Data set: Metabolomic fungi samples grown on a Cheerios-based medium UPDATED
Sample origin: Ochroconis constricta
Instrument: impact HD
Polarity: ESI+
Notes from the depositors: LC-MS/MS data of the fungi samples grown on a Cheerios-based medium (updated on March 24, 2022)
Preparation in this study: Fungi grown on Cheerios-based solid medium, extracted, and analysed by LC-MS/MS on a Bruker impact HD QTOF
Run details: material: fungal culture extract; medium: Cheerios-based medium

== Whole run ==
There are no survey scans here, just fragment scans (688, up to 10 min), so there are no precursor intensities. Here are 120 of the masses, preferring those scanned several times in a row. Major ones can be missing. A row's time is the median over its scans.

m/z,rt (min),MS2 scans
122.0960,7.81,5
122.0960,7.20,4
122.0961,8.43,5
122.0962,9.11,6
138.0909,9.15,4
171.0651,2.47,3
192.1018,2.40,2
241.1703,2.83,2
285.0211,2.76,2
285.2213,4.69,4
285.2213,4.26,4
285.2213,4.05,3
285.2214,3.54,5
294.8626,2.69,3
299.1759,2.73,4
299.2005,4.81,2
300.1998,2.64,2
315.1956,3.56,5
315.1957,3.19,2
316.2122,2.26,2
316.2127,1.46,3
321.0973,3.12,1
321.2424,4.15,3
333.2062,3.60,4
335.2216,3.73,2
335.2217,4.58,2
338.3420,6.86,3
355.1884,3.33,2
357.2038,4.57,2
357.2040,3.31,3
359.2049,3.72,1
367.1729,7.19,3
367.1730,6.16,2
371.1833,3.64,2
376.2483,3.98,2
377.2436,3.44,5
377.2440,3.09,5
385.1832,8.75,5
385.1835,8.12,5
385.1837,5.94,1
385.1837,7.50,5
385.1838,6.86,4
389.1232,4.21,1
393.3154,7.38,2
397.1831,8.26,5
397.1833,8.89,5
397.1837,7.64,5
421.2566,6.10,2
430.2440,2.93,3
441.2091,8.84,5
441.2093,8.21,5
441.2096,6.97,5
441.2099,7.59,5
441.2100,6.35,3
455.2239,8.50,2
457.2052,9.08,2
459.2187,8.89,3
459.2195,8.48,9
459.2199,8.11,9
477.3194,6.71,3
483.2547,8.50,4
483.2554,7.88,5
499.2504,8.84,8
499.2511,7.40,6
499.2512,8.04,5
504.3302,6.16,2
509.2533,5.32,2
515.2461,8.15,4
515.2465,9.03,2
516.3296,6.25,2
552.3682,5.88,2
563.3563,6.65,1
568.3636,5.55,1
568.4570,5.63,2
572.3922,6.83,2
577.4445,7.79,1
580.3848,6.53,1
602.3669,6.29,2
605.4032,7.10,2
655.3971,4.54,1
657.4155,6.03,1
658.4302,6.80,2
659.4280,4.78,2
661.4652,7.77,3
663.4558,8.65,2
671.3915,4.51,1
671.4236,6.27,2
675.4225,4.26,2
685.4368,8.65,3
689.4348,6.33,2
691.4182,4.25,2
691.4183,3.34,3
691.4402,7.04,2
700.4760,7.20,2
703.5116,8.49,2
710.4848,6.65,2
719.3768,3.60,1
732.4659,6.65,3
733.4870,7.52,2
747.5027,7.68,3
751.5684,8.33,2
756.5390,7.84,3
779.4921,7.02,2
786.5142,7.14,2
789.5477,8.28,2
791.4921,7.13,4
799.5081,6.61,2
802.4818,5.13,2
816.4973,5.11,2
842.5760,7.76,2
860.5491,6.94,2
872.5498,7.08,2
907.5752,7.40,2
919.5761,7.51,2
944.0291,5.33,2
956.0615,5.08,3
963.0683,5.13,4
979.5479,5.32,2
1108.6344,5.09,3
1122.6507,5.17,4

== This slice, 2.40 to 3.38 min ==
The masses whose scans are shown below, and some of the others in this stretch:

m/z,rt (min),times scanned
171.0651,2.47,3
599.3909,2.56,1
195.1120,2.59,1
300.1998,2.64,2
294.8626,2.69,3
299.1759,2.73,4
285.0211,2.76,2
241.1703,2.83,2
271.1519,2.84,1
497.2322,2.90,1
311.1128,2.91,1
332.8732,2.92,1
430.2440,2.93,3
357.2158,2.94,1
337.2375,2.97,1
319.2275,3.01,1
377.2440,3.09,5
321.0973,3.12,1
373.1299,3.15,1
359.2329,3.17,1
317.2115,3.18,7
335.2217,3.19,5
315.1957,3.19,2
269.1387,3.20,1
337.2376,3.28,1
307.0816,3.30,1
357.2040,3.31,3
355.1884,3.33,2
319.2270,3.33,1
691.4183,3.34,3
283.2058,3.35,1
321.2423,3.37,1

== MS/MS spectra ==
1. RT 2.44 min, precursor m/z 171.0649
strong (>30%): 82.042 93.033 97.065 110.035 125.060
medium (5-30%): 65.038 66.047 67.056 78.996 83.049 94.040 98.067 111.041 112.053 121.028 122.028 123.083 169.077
Ion C8H11O4+, likely [M+H]+ of C8H10O4; structure open. Estimated probability 0.98.
Fragment ions: 65.038 C5H5+; 83.049 C5H7O+ loss of C3H4O3; 93.033 C6H5O+ loss of C2H6O3; 94.040 C6H6O+•; 97.065 C6H9O+ loss of C2H2O3; 110.035 C6H6O2+•; 121.028 C7H5O2+; 125.060 C7H9O2+ loss of CH2O2
Ranked candidates for C8H10O4 [M+H]+: Penicillic acid, C=C(C)C(=O)C(=CC(=O)O)OC (46%); 5-hydroxy-4-methoxy-5-prop-1-en-2-ylfuran-2-one, C=C(C)C1(O)OC(=O)C=C1OC (8%); Aspersclerotiorone G, C=C(OC)C1(O)OC(=O)C=C1C (6%); 3-methoxy-6,6-dimethylpyran-2,5-dione, COC1=CC(=O)C(C)(C)OC1=O (5%); none of these (35%)

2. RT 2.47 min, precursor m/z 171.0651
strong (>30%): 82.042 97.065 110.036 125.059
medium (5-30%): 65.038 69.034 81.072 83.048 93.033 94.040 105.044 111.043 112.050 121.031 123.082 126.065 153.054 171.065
Ion C8H11O4+, likely [M+H]+ of C8H10O4; structure open. Estimated probability 0.99.
Fragment ions: 65.038 C5H5+; 69.034 C4H5O+; 93.033 C6H5O+ loss of C2H6O3; 97.065 C6H9O+ loss of C2H2O3; 110.036 C6H6O2+•; 125.059 C7H9O2+ loss of CH2O2; 153.054 C8H9O3+ loss of H2O; 171.065 precursor
Ranked candidates for C8H10O4 [M+H]+: Penicillic acid, C=C(C)C(=O)C(=CC(=O)O)OC (47%); 5-hydroxy-4-methoxy-5-prop-1-en-2-ylfuran-2-one, C=C(C)C1(O)OC(=O)C=C1OC (8%); Aspersclerotiorone G, C=C(OC)C1(O)OC(=O)C=C1C (6%); 3-methoxy-6,6-dimethylpyran-2,5-dione, COC1=CC(=O)C(C)(C)OC1=O (5%); none of these (34%)

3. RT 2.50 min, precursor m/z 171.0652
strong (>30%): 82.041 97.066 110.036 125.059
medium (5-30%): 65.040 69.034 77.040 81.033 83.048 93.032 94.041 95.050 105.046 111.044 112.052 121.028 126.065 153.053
Ion C8H11O4+, likely [M+H]+ of C8H10O4; structure open. Estimated probability 0.99.
Fragment ions: 69.034 C4H5O+; 81.033 C5H5O+ loss of C3H6O3; 93.032 C6H5O+ loss of C2H6O3; 94.041 C6H6O+•; 95.050 C6H7O+ loss of C2H4O3; 110.036 C6H6O2+•; 111.044 C6H7O2+ loss of C2H4O2; 121.028 C7H5O2+; 125.059 C7H9O2+ loss of CH2O2
Ranked candidates for C8H10O4 [M+H]+: Penicillic acid, C=C(C)C(=O)C(=CC(=O)O)OC (47%); 5-hydroxy-4-methoxy-5-prop-1-en-2-ylfuran-2-one, C=C(C)C1(O)OC(=O)C=C1OC (8%); Aspersclerotiorone G, C=C(OC)C1(O)OC(=O)C=C1C (6%); 3-methoxy-6,6-dimethylpyran-2,5-dione, COC1=CC(=O)C(C)(C)OC1=O (5%); none of these (34%)

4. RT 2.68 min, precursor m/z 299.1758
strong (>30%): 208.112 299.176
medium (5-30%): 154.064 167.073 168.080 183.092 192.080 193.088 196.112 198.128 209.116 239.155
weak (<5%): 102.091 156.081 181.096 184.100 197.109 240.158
Putatively Roquefortine A (C18H22N2O2, [M+H]+): CC(=O)OC1C(C)CN(C)C2Cc3c[nH]c4cccc(c34)C12. (Alkaloids and derivatives / Ergoline and derivatives).
Fragment ions: 156.081 C11H10N+; 167.073 C12H9N+•; 168.080 C12H10N+; 181.096 C9H13N2O2+; 183.092 C12H11N2+; 193.088 C14H11N+•; 196.112 C14H14N+; 198.128 C14H16N+; 208.112 C15H14N+ loss of C3H9NO2; 299.176 precursor

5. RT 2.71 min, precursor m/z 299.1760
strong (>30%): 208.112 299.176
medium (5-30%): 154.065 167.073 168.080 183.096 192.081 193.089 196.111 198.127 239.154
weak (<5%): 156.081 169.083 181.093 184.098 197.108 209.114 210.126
[M+H]+, C18H22N2O2, C1(OC(C)=O)C(C)CN(C)C2Cc3c[nH]c4cccc(c34)C12, Roquefortine A [level 2]. Class: Ergoline and derivatives.
Fragment ions: 154.065 C11H8N+; 156.081 C11H10N+; 167.073 C12H9N+•; 168.080 C12H10N+; 193.089 C14H11N+•; 196.111 C14H14N+; 198.127 C14H16N+; 208.112 C15H14N+ loss of C3H9NO2; 239.154 C16H19N2+ (piece *C1C(C)CN(C)C2Cc3c[nH]c4cccc(c34)C12); 299.176 precursor

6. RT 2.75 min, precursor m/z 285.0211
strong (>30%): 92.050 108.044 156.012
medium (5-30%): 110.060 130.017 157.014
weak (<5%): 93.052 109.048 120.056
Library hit: Sulfachloropyridazine; C10H9ClN4O2S; [M+H]+; Nc1ccc(S(=O)(=O)Nc2ccc(Cl)nn2)cc1. (Benzenoids > Benzene and substituted derivatives).
Fragment ions: 92.050 C6H6N+ (piece *c1ccc(N)cc1); 108.044 C6H6NO+; 110.060 C6H8NO+; 120.056 C6H6N3+; 130.017 C4H5ClN3+ (piece *Nc1ccc(Cl)nn1); 156.012 C6H6NO2S+ (piece *S(=O)(=O)c1ccc(N)cc1)

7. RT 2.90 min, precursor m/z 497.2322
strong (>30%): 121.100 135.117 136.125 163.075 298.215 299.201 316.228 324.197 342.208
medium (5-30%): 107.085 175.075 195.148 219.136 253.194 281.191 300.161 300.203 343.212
By mass alone: 107.085 C8H11+. No confident formula. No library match.

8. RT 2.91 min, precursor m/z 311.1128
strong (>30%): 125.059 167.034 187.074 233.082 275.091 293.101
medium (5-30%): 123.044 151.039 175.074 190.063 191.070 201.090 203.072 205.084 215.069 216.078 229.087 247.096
Ion C15H19O7+, likely [M+H]+ of C15H18O7; structure open. Estimated probability 0.98.
Fragment ions: 125.059 C7H9O2+; 151.039 C8H7O3+; 167.034 C8H7O4+; 175.074 C11H11O2+; 187.074 C12H11O2+; 191.070 C11H11O3+; 201.090 C13H13O2+; 215.069 C13H11O3+; 216.078 C13H12O3+•; 247.096 C14H15O4+ loss of CH2O2 + H2O; 275.091 C15H15O5+ loss of 2 H2O; 293.101 C15H17O6+ loss of H2O

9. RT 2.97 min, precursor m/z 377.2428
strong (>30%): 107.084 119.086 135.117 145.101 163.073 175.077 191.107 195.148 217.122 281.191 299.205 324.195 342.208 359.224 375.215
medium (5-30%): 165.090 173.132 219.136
By mass alone: 173.132 C13H17+, 145.101 C11H13+, 135.117 C10H15+, 119.086 C9H11+. No confident formula. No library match.

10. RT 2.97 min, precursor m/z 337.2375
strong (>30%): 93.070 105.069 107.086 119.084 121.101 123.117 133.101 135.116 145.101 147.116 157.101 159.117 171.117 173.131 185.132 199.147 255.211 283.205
The ion is C20H33O4+. Estimated probability 1.00.
Fragment ions: 93.070 C7H9+; 105.069 C8H9+; 107.086 C8H11+; 121.101 C9H13+; 123.117 C9H15+; 133.101 C10H13+; 135.116 C10H15+; 145.101 C11H13+; 147.116 C11H15+; 157.101 C12H13+; 159.117 C12H15+; 171.117 C13H15+; 185.132 C14H17+; 255.211 C19H27+; 283.205 C20H27O+ loss of 3 H2O

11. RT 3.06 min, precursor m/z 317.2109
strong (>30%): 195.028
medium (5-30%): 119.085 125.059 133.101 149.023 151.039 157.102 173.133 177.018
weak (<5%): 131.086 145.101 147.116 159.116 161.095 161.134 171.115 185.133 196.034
Ion C20H29O3+, likely [M+H]+ of C20H28O3; structure open. Much of the strong signal is not assigned to this ion.

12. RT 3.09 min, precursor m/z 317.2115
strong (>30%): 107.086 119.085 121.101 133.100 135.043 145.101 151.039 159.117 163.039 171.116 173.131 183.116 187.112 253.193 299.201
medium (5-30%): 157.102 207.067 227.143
The ion is C20H29O3+. Estimated probability 1.00.
Fragment ions: 107.086 C8H11+; 119.085 C9H11+; 121.101 C9H13+; 133.100 C10H13+; 135.043 C8H7O2+; 145.101 C11H13+; 151.039 C8H7O3+; 159.117 C12H15+; 163.039 C9H7O3+; 171.116 C13H15+; 173.131 C13H17+; 183.116 C14H15+; 187.112 C13H15O+; 227.143 C16H19O+ loss of C4H10O2; 299.201 C20H27O2+ loss of H2O

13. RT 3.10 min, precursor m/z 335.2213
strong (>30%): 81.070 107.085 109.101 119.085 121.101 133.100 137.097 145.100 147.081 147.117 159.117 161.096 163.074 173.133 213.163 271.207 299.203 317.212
Ion C20H31O4+, likely [M+H]+ of C20H30O4; structure open. Estimated probability 0.92.
Fragment ions: 81.070 C6H9+; 107.085 C8H11+; 109.101 C8H13+; 119.085 C9H11+; 121.101 C9H13+; 133.100 C10H13+; 137.097 C9H13O+; 145.100 C11H13+; 147.081 C10H11O+; 147.117 C11H15+; 159.117 C12H15+; 161.096 C11H13O+; 213.163 C16H21+; 317.212 C20H29O3+ loss of H2O

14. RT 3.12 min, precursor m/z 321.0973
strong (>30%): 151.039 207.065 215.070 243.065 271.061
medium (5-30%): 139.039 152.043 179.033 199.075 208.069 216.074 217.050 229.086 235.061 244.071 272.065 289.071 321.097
Ion C16H17O7+, likely [M+H]+ of C16H16O7; structure open. Estimated probability 1.00.
Fragment ions: 139.039 C7H7O3+; 151.039 C8H7O3+; 179.033 C9H7O4+; 199.075 C13H11O2+; 207.065 C11H11O4+; 215.070 C13H11O3+; 217.050 C12H9O4+; 229.086 C14H13O3+ loss of C2H4O4; 235.061 C12H11O5+ loss of C4H6O2; 243.065 C14H11O4+ loss of C2H6O3; 289.071 C15H13O6+ loss of CH4O; 321.097 precursor

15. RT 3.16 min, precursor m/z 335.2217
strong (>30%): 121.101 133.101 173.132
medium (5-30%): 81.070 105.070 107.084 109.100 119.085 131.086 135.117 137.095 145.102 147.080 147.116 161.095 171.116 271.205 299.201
The ion is C20H31O4+. Estimated probability 1.00.
Fragment ions: 81.070 C6H9+; 105.070 C8H9+; 107.084 C8H11+; 109.100 C8H13+; 119.085 C9H11+; 121.101 C9H13+; 131.086 C10H11+; 133.101 C10H13+; 135.117 C10H15+; 137.095 C9H13O+; 147.080 C10H11O+; 147.116 C11H15+; 161.095 C11H13O+; 171.116 C13H15+; 173.132 C13H17+; 271.205 C19H27O+ loss of CH2O2 + H2O; 299.201 C20H27O2+ loss of 2 H2O

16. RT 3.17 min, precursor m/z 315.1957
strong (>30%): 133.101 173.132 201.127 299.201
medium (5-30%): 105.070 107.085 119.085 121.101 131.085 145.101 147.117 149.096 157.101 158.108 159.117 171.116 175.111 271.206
The ion is C20H27O3+. Estimated probability 1.00.
Fragment ions: 105.070 C8H9+; 107.085 C8H11+; 119.085 C9H11+; 121.101 C9H13+; 131.085 C10H11+; 133.101 C10H13+; 145.101 C11H13+; 147.117 C11H15+; 149.096 C10H13O+; 157.101 C12H13+; 158.108 C12H14+•; 159.117 C12H15+; 171.116 C13H15+; 173.132 C13H17+; 175.111 C12H15O+; 201.127 C14H17O+; 271.206 C19H27O+ loss of CO2

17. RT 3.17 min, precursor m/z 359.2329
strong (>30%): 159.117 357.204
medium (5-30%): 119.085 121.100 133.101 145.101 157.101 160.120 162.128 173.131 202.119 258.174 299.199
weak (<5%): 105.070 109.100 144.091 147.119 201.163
Ion formula probably C21H31N2O3+. Much of the strong signal is not assigned to this ion.

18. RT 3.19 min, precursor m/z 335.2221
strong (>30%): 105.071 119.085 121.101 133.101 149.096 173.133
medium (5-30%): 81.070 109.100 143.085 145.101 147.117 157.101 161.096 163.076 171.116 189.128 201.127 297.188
Ion C20H31O4+, likely [M+H]+ of C20H30O4; structure open. Estimated probability 0.71.
Fragment ions: 81.070 C6H9+; 105.071 C8H9+; 119.085 C9H11+; 121.101 C9H13+; 133.101 C10H13+; 143.085 C11H11+; 145.101 C11H13+; 147.117 C11H15+; 149.096 C10H13O+; 157.101 C12H13+; 161.096 C11H13O+; 163.076 C10H11O2+; 171.116 C13H15+; 173.133 C13H17+; 189.128 C13H17O+; 201.127 C14H17O+

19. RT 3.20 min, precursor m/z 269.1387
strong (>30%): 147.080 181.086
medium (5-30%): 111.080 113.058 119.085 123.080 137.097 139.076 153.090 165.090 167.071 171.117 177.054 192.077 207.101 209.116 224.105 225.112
Ion C14H21O5+, likely [M+H]+ of C14H20O5; structure open. Estimated probability 0.97.
Fragment ions: 111.080 C7H11O+; 119.085 C9H11+; 123.080 C8H11O+; 137.097 C9H13O+; 139.076 C8H11O2+; 147.080 C10H11O+; 165.090 C10H13O2+; 167.071 C9H11O3+; 171.117 C13H15+; 181.086 C10H13O3+ loss of C4H8O2; 192.077 C11H12O3+•; 207.101 C12H15O3+ loss of C2H6O2; 209.116 C12H17O3+ loss of C2H4O2; 224.105 C12H16O4+•; 225.112 C12H17O4+ loss of C2H4O
Ranked candidates for C14H20O5 [M+H]+: COc1cc(C(C)=CC(C)(O)C(C)O)oc(=O)c1C (12%); Chenopodolan A, COC1=C(C)OC2OC(C)=CC(C(C)(O)C(C)O)=C12 (8%); COc1c(C)c(C=CC(C)(O)C(C)O)oc(=O)c1C (in silico) (5%); none of these (75%)

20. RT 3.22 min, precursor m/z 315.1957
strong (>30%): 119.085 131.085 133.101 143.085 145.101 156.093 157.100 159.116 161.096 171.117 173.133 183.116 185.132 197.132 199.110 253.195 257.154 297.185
The ion is C20H27O3+. Estimated probability 1.00.
Fragment ions: 119.085 C9H11+; 131.085 C10H11+; 133.101 C10H13+; 143.085 C11H11+; 145.101 C11H13+; 156.093 C12H12+•; 159.116 C12H15+; 161.096 C11H13O+; 171.117 C13H15+; 173.133 C13H17+; 183.116 C14H15+; 185.132 C14H17+; 197.132 C15H17+; 199.110 C14H15O+; 253.195 C19H25+ loss of CH2O3; 257.154 C17H21O2+ loss of C3H6O; 297.185 C20H25O2+ loss of H2O

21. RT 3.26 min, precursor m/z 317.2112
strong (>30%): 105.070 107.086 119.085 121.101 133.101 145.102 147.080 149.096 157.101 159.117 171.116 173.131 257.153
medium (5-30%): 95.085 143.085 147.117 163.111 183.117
The ion is C20H29O3+. Estimated probability 1.00. Class: Prenol lipids.
Fragment ions: 95.085 C7H11+; 105.070 C8H9+; 107.086 C8H11+; 119.085 C9H11+; 121.101 C9H13+; 133.101 C10H13+; 143.085 C11H11+; 145.102 C11H13+; 147.080 C10H11O+; 147.117 C11H15+; 149.096 C10H13O+; 157.101 C12H13+; 159.117 C12H15+; 163.111 C11H15O+; 171.116 C13H15+; 173.131 C13H17+; 183.117 C14H15+; 257.153 C17H21O2+ loss of C3H8O

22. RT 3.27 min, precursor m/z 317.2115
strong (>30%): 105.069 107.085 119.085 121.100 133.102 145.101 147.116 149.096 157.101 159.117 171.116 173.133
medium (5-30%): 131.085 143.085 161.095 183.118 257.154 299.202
The ion is C20H29O3+. Estimated probability 1.00.
Fragment ions: 105.069 C8H9+; 107.085 C8H11+; 119.085 C9H11+; 121.100 C9H13+; 131.085 C10H11+; 133.102 C10H13+; 143.085 C11H11+; 145.101 C11H13+; 147.116 C11H15+; 149.096 C10H13O+; 157.101 C12H13+; 159.117 C12H15+; 161.095 C11H13O+; 171.116 C13H15+; 173.133 C13H17+; 257.154 C17H21O2+ loss of C3H8O

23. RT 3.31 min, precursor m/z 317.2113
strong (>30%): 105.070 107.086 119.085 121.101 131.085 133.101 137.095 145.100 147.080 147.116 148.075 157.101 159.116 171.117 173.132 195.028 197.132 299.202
The ion is C20H29O3+. Estimated probability 1.00.
Fragment ions: 105.070 C8H9+; 107.086 C8H11+; 119.085 C9H11+; 121.101 C9H13+; 131.085 C10H11+; 133.101 C10H13+; 137.095 C9H13O+; 145.100 C11H13+; 147.080 C10H11O+; 147.116 C11H15+; 157.101 C12H13+; 159.116 C12H15+; 171.117 C13H15+; 173.132 C13H17+; 197.132 C15H17+

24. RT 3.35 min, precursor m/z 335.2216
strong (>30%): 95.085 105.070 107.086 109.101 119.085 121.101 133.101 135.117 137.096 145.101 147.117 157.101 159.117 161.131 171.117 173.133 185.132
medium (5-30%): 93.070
Ion C20H31O4+, likely [M+H]+ of C20H30O4; structure open. Estimated probability 0.80.
Fragment ions: 93.070 C7H9+; 95.085 C7H11+; 105.070 C8H9+; 107.086 C8H11+; 109.101 C8H13+; 119.085 C9H11+; 121.101 C9H13+; 133.101 C10H13+; 135.117 C10H15+; 137.096 C9H13O+; 145.101 C11H13+; 147.117 C11H15+; 157.101 C12H13+; 159.117 C12H15+; 161.131 C12H17+; 171.117 C13H15+; 173.133 C13H17+; 185.132 C14H17+
Ranked candidates for C20H30O4 [M+H]+: CC1=CC(=O)C2OC23C1(C)CCC1CC(C)(C(O)CO)CCC13C (6%); Cassaic acid, CC1C(=CC(=O)O)CCC2C1C(=O)CC1C(C)(C)C(O)CCC21C (4%); none of these (90%)

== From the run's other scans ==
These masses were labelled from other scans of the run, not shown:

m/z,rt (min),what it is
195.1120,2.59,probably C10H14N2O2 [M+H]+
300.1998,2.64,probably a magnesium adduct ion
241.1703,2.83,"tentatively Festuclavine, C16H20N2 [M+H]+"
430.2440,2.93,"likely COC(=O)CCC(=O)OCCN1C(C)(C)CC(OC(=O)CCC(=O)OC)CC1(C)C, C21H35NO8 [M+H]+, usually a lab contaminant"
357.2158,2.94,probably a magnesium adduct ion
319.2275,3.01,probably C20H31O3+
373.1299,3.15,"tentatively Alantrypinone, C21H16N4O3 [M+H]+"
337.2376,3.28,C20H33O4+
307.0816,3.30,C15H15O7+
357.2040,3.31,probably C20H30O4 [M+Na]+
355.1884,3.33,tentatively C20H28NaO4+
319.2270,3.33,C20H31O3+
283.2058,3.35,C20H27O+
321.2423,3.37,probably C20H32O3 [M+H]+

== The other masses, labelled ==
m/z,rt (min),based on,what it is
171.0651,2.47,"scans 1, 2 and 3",probably C8H10O4 [M+H]+
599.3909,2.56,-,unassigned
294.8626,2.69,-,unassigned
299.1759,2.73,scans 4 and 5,"putatively Roquefortine A, C18H22N2O2 [M+H]+"
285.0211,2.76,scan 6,"putatively Sulfachloropyridazine, C10H9ClN4O2S [M+H]+, often an added standard"
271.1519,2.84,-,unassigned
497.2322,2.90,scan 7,unassigned
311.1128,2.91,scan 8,probably C15H18O7 [M+H]+
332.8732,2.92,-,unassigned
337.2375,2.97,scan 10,C20H33O4+
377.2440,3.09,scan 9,unassigned
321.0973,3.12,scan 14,probably C16H16O7 [M+H]+
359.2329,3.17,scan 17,tentatively C21H31N2O3+ (the spectrum may be mixed)
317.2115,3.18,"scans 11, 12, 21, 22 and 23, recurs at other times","probably C20H28O3 [M+H]+ (the spectrum may be mixed) (perhaps background, or a peak's tail)"
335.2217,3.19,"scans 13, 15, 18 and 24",probably C20H30O4 [M+H]+
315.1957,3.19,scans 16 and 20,C20H27O3+
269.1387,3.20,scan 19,probably C14H20O5 [M+H]+
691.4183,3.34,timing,probably [2M+Na]+ of the molecule that gives 357.2040 (C20H30O4)

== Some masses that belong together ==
- At 3.31 min, 2 masses probably come from one molecule, C20H30O4: 357.2040 [M+Na]+ and 691.4183 [2M+Na]+.